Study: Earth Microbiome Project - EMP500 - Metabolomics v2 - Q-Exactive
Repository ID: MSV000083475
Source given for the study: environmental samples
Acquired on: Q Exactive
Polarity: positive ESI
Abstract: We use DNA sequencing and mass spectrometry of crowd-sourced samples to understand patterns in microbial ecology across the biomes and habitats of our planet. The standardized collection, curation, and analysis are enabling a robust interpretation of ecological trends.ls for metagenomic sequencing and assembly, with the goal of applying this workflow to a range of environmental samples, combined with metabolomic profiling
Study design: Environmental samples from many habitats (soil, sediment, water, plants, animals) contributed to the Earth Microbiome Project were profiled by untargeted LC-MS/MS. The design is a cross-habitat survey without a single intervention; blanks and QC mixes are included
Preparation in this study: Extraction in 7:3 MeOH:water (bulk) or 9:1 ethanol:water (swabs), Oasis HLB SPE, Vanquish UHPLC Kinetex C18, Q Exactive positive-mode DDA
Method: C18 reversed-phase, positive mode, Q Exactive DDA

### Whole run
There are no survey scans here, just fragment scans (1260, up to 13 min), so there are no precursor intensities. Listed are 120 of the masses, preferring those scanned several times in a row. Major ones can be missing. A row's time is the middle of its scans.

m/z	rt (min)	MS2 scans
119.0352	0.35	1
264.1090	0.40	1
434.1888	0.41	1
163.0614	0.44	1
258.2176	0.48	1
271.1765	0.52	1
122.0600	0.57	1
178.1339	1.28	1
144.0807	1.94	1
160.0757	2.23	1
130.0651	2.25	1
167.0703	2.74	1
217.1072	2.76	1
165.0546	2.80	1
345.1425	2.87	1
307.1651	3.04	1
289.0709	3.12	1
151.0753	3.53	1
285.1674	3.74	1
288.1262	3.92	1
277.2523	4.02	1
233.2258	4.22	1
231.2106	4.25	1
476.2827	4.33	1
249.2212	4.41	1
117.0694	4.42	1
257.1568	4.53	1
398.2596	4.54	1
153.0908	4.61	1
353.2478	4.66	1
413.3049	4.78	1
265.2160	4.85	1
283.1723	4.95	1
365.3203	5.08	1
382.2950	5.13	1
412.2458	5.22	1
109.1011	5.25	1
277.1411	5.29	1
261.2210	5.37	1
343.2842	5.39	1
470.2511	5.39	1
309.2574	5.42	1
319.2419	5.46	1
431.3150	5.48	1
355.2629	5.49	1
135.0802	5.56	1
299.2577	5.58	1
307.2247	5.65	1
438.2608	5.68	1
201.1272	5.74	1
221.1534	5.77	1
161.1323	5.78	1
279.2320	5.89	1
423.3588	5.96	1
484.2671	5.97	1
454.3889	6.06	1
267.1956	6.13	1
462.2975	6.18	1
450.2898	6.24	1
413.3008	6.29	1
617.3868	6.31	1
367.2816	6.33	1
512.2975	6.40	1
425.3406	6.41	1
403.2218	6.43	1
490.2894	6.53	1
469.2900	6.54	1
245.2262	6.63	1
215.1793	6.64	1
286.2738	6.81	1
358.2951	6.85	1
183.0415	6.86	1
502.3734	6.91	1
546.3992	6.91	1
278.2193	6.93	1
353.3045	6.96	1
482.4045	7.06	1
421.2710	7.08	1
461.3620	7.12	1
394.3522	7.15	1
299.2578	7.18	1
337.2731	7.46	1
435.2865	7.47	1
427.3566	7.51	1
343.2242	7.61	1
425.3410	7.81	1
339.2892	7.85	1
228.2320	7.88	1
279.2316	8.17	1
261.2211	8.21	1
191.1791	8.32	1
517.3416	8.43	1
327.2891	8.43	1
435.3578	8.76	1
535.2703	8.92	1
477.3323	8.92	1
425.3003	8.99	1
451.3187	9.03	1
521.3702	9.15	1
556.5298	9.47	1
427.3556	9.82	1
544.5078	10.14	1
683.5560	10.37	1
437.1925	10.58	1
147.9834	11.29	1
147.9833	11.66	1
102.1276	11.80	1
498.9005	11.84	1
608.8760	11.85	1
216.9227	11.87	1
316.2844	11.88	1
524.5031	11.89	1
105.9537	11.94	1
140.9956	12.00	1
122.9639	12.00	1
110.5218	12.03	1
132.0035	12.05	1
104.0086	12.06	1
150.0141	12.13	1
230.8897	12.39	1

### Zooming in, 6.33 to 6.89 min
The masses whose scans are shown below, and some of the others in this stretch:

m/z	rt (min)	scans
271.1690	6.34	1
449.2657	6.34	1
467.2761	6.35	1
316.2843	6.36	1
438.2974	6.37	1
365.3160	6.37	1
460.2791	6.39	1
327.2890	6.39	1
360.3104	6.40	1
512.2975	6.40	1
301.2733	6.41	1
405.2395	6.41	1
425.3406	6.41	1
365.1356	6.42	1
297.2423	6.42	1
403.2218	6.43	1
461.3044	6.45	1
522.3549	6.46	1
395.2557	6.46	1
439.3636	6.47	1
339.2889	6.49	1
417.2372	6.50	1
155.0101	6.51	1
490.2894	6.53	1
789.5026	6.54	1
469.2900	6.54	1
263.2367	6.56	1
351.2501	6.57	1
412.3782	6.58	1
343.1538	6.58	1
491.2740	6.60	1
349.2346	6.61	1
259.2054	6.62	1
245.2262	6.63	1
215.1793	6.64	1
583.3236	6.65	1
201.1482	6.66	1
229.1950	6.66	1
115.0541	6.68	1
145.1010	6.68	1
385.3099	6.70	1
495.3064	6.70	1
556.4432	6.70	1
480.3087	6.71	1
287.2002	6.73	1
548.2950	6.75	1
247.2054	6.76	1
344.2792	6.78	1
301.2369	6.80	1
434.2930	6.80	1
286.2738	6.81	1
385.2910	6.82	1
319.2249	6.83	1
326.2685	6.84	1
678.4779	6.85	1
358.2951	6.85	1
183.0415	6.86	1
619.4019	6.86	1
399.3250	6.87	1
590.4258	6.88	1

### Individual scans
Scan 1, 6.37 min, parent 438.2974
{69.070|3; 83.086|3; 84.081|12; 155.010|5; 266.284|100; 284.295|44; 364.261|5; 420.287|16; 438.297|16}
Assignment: C21H44NO6P, seen as [M+H]+: LPE O-16:1. Class: ether lysophosphatidylethanolamine.
Annotated peaks:
83.086 C6H11+
84.081 C5H10N+
155.010 C3H8O5P+
266.284 C18H36N+
284.295 C18H38NO+
364.261 C18H39NO4P+ loss of C3H6O2
420.287 C21H43NO5P+ loss of H2O
438.297 precursor

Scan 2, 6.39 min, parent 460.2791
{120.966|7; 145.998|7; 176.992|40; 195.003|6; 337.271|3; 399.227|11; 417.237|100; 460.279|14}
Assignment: Appears at about the same time as scan 1, and the two masses fit one molecule, C21H44NO6P, as [M+H]+ there and [M+Na]+ here. A weak lead: LPE O-16:1, C21H44NO6P, [M+Na]+. (p = 0.54).
Annotated peaks:
145.998 C2H6NNaO3P+
176.992 C3H7NaO5P+
195.003 C3H9NaO6P+
399.227 C19H37NaO5P+ loss of C2H7NO
417.237 C19H39NaO6P+ loss of C2H5N
460.279 precursor

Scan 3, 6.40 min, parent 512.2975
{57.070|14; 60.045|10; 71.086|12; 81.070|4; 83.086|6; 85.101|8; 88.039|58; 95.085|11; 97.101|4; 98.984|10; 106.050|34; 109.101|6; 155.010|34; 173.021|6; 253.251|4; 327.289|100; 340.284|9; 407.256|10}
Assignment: A weak lead: LPS 17:0, C23H46NO9P, [M+H]+. (p = 0.58).
Annotated peaks:
57.070 C4H9+
60.045 C2H6NO+
71.086 C5H11+
81.070 C6H9+
83.086 C6H11+
85.101 C6H13+
88.039 C3H6NO2+
95.085 C7H11+
97.101 C7H13+
98.984 H4O4P+
106.050 C3H8NO3+
109.101 C8H13+
155.010 C3H8O5P+
173.021 C3H10O6P+
327.289 C20H39O3+
340.284 C20H38NO3+
407.256 C20H40O6P+

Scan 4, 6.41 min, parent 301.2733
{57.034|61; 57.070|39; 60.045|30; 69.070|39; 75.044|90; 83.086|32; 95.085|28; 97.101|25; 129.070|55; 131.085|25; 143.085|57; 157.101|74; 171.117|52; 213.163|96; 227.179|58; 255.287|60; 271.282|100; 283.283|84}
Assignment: Ion formula C18H37O3+; adduct and structure open. A better scan would help confirm this.

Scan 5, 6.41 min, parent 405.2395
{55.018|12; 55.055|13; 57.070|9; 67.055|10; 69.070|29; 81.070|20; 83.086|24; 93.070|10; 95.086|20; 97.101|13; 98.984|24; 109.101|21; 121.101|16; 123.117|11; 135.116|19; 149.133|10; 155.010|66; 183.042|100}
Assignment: By mass alone: 149.133 C11H17+, 135.116 C10H15+, 123.117 C9H15+, 121.101 C9H13+, 109.101 C8H13+, 97.101 C7H13+, 95.086 C7H11+, 93.070 C7H9+, 83.086 C6H11+, 81.070 C6H9+, 69.070 C5H9+, 67.055 C5H7+, 57.070 C4H9+, 55.055 C4H7+, 55.018 C3H3O+. Tentative formulas, best first: C20H38O6P+ 0.41. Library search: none.

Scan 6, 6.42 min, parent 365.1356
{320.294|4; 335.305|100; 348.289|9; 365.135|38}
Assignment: Best ion formula, uncertain: C20H22NaO5+. A better scan would help confirm this.

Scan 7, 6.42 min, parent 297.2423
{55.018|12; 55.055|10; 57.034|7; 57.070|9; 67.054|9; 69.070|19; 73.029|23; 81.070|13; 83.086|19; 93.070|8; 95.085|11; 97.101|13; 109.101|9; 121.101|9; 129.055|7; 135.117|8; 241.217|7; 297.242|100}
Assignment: Ion formula C18H33O3+; adduct and structure open. (p = 1.00). Likely class: Glycerolipids.
Annotated peaks:
55.018 C3H3O+
55.055 C4H7+
57.034 C3H5O+
57.070 C4H9+
67.054 C5H7+
69.070 C5H9+
73.029 C3H5O2+
81.070 C6H9+
83.086 C6H11+
93.070 C7H9+
95.085 C7H11+
97.101 C7H13+
109.101 C8H13+
121.101 C9H13+
129.055 C6H9O3+
135.117 C10H15+
241.217 C15H29O2+ loss of C3H4O
297.242 precursor

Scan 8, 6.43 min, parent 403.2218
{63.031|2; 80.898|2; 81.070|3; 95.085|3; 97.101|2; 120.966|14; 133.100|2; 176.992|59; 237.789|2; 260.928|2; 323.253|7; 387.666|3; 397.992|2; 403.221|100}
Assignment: Best ion formula, uncertain: C18H37NaO6P+. (p = 0.76).
Annotated peaks:
81.070 C6H9+
95.085 C7H11+
176.992 C3H7NaO5P+
403.221 precursor
Candidates for C18H37O6P [M+Na]+, with the chance of each:
0.13 12-phosphonooxyoctadecanoate, CCCCCCC(CCCCCCCCCCC(=O)O)OP(=O)(O)O
0.11 1-O-pentadecylglycerone 3-phosphate, CCCCCCCCCCCCCCCOCC(=O)COP(=O)(O)O
0.05 9-phosphonooxyoctadecanoic acid, CCCCCCCCCC(CCCCCCCC(=O)O)OP(=O)(O)O
0.05 10-phosphonooxyoctadecanoic acid, CCCCCCCCC(CCCCCCCCC(=O)O)OP(=O)(O)O
0.04 (2-tetradecyl-1,3-dioxan-5-yl) dihydrogen phosphate, CCCCCCCCCCCCCCC1OCC(OP(=O)(O)O)CO1
0.62 none of these

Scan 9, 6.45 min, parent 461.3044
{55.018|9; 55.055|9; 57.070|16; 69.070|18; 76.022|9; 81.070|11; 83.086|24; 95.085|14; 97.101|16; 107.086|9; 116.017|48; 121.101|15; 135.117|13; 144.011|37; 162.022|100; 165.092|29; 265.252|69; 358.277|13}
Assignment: Best ion formula, uncertain: C23H45N2O5S+. This ion alone may not settle the call. (p = 0.65).
Annotated peaks:
55.018 C3H3O+
55.055 C4H7+
57.070 C4H9+
69.070 C5H9+
76.022 C2H6NS+
81.070 C6H9+
83.086 C6H11+
95.085 C7H11+
97.101 C7H13+
107.086 C8H11+
116.017 C4H6NOS+
121.101 C9H13+
135.117 C10H15+
144.011 C5H6NO2S+
162.022 C5H8NO3S+
165.092 C10H13O2+
265.252 C18H33O+
358.277 C20H40NO2S+

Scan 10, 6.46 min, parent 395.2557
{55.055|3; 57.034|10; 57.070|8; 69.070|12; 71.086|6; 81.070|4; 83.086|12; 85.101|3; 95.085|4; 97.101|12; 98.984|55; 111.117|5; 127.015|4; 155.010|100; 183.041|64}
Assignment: A weak lead: LPA O-16:1, C19H39O6P, [M+H]+. (p = 0.57).
Annotated peaks:
57.034 C3H5O+
57.070 C4H9+
69.070 C5H9+
71.086 C5H11+
83.086 C6H11+
95.085 C7H11+
97.101 C7H13+
98.984 H4O4P+
111.117 C8H15+
127.015 C2H8O4P+
155.010 C3H8O5P+
183.041 C5H12O5P+

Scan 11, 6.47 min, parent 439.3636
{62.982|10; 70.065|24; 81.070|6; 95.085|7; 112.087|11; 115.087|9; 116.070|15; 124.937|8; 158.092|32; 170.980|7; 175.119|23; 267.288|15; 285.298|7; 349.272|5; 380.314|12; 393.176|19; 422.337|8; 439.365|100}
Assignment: A weak lead: FA 18:1 amide of arginine, C24H46N4O3, [M+H]+. (p = 0.50).
Annotated peaks:
70.065 C4H8N+
81.070 C6H9+
95.085 C7H11+
112.087 C5H10N3+
115.087 C5H11N2O+
116.070 C5H10NO2+
158.092 C6H12N3O2+
175.119 C6H15N4O2+
380.314 C21H40N4O2+•
422.337 C24H44N3O3+ loss of NH3
439.365 precursor

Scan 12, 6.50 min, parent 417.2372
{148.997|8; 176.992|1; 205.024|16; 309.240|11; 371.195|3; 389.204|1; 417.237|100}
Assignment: Appears at about the same time as scan 10, and together they fit one molecule, C19H39O6P, as [M+H]+ there and [M+Na]+ here. The ion is then C19H39NaO6P+.
Annotated peaks:
148.997 C2H7NaO4P+
176.992 C3H7NaO5P+
205.024 C5H11NaO5P+
309.240 C17H34NaO3+
371.195 C17H33NaO5P+ loss of C2H6O
417.237 precursor

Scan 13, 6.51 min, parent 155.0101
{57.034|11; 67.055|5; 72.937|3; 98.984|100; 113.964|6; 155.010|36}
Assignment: Ion formula C3H8O5P+; adduct and structure open. (p = 1.00).
Annotated peaks:
57.034 C3H5O+ loss of H3PO4
98.984 H4O4P+ loss of C3H4O
155.010 precursor

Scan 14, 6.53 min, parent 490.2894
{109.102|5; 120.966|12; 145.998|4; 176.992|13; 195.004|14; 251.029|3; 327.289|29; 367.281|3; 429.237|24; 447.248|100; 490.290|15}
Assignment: A weak lead: LPE 17:0, C22H46NO7P, [M+Na]+. (p = 0.96).
Annotated peaks:
109.102 C8H13+
176.992 C3H7NaO5P+
195.004 C3H9NaO6P+
327.289 C20H39O3+
429.237 C20H39NaO6P+ loss of C2H7NO
447.248 C20H41NaO7P+ loss of C2H5N
490.290 precursor

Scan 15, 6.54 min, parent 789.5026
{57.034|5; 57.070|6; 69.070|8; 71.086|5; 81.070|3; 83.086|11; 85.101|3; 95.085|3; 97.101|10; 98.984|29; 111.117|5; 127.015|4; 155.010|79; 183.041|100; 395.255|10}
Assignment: Elutes with scan 10, and the two masses fit one molecule, C19H39O6P, as [M+H]+ there and [2M+H]+ here. So this ion is probably C38H79O12P2+.
Annotated peaks:
57.034 C3H5O+
57.070 C4H9+
69.070 C5H9+
71.086 C5H11+
83.086 C6H11+
97.101 C7H13+
98.984 H4O4P+
111.117 C8H15+
127.015 C2H8O4P+
155.010 C3H8O5P+
183.041 C5H12O5P+
395.255 C19H40O6P+

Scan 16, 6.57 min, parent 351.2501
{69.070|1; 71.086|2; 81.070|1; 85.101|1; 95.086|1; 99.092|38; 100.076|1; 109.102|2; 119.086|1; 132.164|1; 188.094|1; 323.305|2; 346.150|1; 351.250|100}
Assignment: Best ion formula, uncertain: C19H36NaO4+. This ion alone may not settle the call.

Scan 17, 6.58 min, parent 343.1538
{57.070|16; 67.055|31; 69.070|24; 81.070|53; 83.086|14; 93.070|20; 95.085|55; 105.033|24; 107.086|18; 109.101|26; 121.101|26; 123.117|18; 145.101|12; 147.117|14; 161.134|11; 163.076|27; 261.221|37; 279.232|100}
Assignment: Ion formula C20H23O5+; adduct and structure open. A better scan would help confirm this. (p = 0.93).
Annotated peaks:
57.070 C4H9+
67.055 C5H7+
69.070 C5H9+
81.070 C6H9+
83.086 C6H11+
93.070 C7H9+
95.085 C7H11+
105.033 C7H5O+
107.086 C8H11+
109.101 C8H13+
121.101 C9H13+
123.117 C9H15+
145.101 C11H13+
147.117 C11H15+
163.076 C10H11O2+

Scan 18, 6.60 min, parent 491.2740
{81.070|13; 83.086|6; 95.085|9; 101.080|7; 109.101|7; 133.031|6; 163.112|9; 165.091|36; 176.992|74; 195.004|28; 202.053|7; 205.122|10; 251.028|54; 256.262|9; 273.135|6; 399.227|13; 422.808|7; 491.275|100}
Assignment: Probably LPG O-16:1, C22H45O8P, as [M+Na]+. (p = 0.71).
Annotated peaks:
81.070 C6H9+
83.086 C6H11+
95.085 C7H11+
109.101 C8H13+
163.112 C11H15O+
165.091 C10H13O2+
176.992 C3H7NaO5P+
195.004 C3H9NaO6P+
205.122 C13H17O2+
251.028 C6H13NaO7P+
399.227 C19H37NaO5P+ loss of C3H8O3
491.275 precursor

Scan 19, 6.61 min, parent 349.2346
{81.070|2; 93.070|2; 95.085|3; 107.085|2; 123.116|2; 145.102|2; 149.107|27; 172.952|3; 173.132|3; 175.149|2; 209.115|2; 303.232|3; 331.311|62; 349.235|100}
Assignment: Best ion formula, uncertain: C19H34NaO4+. This ion alone may not settle the call.

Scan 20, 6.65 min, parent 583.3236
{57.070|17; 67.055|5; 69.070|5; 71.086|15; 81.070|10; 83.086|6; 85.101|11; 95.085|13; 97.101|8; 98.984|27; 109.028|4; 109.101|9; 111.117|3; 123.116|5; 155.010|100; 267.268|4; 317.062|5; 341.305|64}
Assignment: Probably LPI 18:0, C27H53O12P, as [M+H-H2O]+. (p = 0.81).
Annotated peaks:
57.070 C4H9+
67.055 C5H7+
69.070 C5H9+
71.086 C5H11+
81.070 C6H9+
83.086 C6H11+
85.101 C6H13+
95.085 C7H11+
97.101 C7H13+
98.984 H4O4P+
109.028 C6H5O2+
109.101 C8H13+
123.116 C9H15+
155.010 C3H8O5P+
317.062 C9H18O10P+
341.305 C21H41O3+

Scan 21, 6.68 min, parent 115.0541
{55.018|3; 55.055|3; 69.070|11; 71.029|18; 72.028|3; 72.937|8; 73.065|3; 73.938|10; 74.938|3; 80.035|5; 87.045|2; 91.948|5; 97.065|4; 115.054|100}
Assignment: Formula: undetermined. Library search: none.

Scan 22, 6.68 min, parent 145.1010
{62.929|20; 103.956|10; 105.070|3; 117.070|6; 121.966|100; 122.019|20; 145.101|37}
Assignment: Ion formula C11H13+; adduct and structure open. A better scan would help confirm this. Much of the strong signal is not assigned to this ion.

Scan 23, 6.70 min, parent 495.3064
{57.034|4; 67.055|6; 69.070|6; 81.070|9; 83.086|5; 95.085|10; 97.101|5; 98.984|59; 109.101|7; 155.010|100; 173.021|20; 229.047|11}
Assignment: Likely formula C24H47O8P ([M+H]+, ion C24H48O8P+). (p = 0.99). Likely class: Glycerophospholipids.
Annotated peaks:
67.055 C5H7+
69.070 C5H9+
81.070 C6H9+
83.086 C6H11+
95.085 C7H11+
97.101 C7H13+
98.984 H4O4P+
109.101 C8H13+
155.010 C3H8O5P+
173.021 C3H10O6P+
229.047 C6H14O7P+

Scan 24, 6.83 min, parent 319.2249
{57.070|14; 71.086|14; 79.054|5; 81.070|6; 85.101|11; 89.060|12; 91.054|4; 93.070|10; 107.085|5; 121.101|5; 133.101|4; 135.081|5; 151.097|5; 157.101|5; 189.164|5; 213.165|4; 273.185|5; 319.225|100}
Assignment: Ion formula C18H32NaO3+; adduct and structure open. This ion alone may not settle the call. (p = 0.91).
Annotated peaks:
57.070 C4H9+
71.086 C5H11+
79.054 C6H7+
81.070 C6H9+
85.101 C6H13+
91.054 C7H7+
93.070 C7H9+
107.085 C8H11+
121.101 C9H13+
133.101 C10H13+
135.081 C9H11O+
157.101 C12H13+
189.164 C14H21+
319.225 precursor

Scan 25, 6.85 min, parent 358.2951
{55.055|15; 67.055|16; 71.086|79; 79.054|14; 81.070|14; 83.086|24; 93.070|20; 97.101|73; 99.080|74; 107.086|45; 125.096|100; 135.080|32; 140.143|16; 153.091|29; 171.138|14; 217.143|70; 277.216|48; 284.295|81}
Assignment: Ion formula C20H40NO4+; adduct and structure open. (p = 0.91). Likely class: Fatty Acyls.
Annotated peaks:
55.055 C4H7+
67.055 C5H7+
71.086 C5H11+
79.054 C6H7+
81.070 C6H9+
83.086 C6H11+
93.070 C7H9+
97.101 C7H13+
99.080 C6H11O+
107.086 C8H11+
125.096 C8H13O+
135.080 C9H11O+
140.143 C9H18N+
153.091 C9H13O2+
171.138 C10H19O2+
217.143 C11H21O4+
277.216 C18H29O2+
284.295 C18H38NO+ loss of C2H2O3

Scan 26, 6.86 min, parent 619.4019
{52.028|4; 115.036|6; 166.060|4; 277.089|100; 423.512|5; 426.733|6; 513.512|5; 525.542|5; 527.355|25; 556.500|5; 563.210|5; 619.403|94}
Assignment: Tentative formulas, best first: C30H60NaO11+ 0.13. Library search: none.

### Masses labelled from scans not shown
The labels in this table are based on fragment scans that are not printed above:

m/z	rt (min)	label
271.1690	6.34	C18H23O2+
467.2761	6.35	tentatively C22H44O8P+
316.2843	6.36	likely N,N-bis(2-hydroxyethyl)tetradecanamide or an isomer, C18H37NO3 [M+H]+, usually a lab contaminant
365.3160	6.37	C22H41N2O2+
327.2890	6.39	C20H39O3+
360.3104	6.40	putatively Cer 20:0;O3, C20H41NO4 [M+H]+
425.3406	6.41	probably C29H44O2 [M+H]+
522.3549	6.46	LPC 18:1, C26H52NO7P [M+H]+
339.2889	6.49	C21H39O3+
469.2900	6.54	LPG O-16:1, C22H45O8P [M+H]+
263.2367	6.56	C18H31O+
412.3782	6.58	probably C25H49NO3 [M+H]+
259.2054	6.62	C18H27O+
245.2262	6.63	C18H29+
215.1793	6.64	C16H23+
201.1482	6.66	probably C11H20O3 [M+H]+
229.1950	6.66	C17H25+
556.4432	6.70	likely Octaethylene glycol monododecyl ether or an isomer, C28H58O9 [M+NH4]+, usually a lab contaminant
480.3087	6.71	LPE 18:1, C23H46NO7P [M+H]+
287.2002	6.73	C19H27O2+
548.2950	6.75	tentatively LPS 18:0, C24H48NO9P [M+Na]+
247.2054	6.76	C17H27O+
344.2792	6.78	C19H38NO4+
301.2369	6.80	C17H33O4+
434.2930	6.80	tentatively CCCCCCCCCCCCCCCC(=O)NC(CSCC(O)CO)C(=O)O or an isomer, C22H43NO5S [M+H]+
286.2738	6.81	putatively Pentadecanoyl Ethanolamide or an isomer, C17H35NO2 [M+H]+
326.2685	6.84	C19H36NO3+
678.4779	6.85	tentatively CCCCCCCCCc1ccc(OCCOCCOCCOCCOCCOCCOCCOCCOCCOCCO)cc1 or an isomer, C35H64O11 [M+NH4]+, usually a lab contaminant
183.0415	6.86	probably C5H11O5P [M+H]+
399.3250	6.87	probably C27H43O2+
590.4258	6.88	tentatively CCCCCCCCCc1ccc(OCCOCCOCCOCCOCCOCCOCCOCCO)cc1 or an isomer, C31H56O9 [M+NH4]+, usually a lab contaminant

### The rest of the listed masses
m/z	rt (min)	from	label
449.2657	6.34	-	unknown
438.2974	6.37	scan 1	putatively LPE O-16:1, C21H44NO6P [M+H]+
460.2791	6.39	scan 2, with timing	probably [M+Na]+ of the molecule that gives 438.2974 (putatively LPE O-16:1)
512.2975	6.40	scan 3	tentatively LPS 17:0, C23H46NO9P [M+H]+
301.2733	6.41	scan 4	probably C18H37O3+
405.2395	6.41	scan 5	unknown
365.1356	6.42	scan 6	tentatively C20H22NaO5+
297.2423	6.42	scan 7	C18H33O3+
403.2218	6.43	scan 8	tentatively C18H37NaO6P+
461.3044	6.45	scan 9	tentatively C23H45N2O5S+
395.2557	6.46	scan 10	tentatively LPA O-16:1, C19H39O6P [M+H]+
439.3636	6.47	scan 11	tentatively FA 18:1 amide of arginine, C24H46N4O3 [M+H]+
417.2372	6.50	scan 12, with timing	probably [M+Na]+ of the molecule that gives 395.2557 (tentatively LPA O-16:1)
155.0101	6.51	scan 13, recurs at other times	C3H8O5P+ (perhaps background, or a peak's tail)
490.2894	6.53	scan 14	tentatively LPE 17:0, C22H46NO7P [M+Na]+
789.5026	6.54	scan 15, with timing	probably [2M+H]+ of the molecule that gives 395.2557 (tentatively LPA O-16:1)
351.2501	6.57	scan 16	tentatively C19H36NaO4+
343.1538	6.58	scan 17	probably C20H23O5+
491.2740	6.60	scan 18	likely LPG O-16:1, C22H45O8P [M+Na]+
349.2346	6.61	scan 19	tentatively C19H34NaO4+
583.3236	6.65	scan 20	likely LPI 18:0, C27H53O12P [M+H-H2O]+
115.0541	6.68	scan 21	unknown
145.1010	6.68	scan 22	probably C11H13+ (the spectrum may be mixed)
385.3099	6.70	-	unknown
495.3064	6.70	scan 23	probably C24H47O8P [M+H]+
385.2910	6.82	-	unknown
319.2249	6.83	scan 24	probably C18H32NaO3+
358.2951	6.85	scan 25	C20H40NO4+
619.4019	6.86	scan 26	unknown

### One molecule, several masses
- At 6.37 min, 2 masses probably come from one molecule, putatively LPE O-16:1 (C21H44NO6P): 438.2974 [M+H]+ and 460.2791 [M+Na]+.
- At 6.46 min, 3 masses probably come from one molecule, tentatively LPA O-16:1 (C19H39O6P): 395.2557 [M+H]+, 417.2372 [M+Na]+ and 789.5026 [2M+H]+.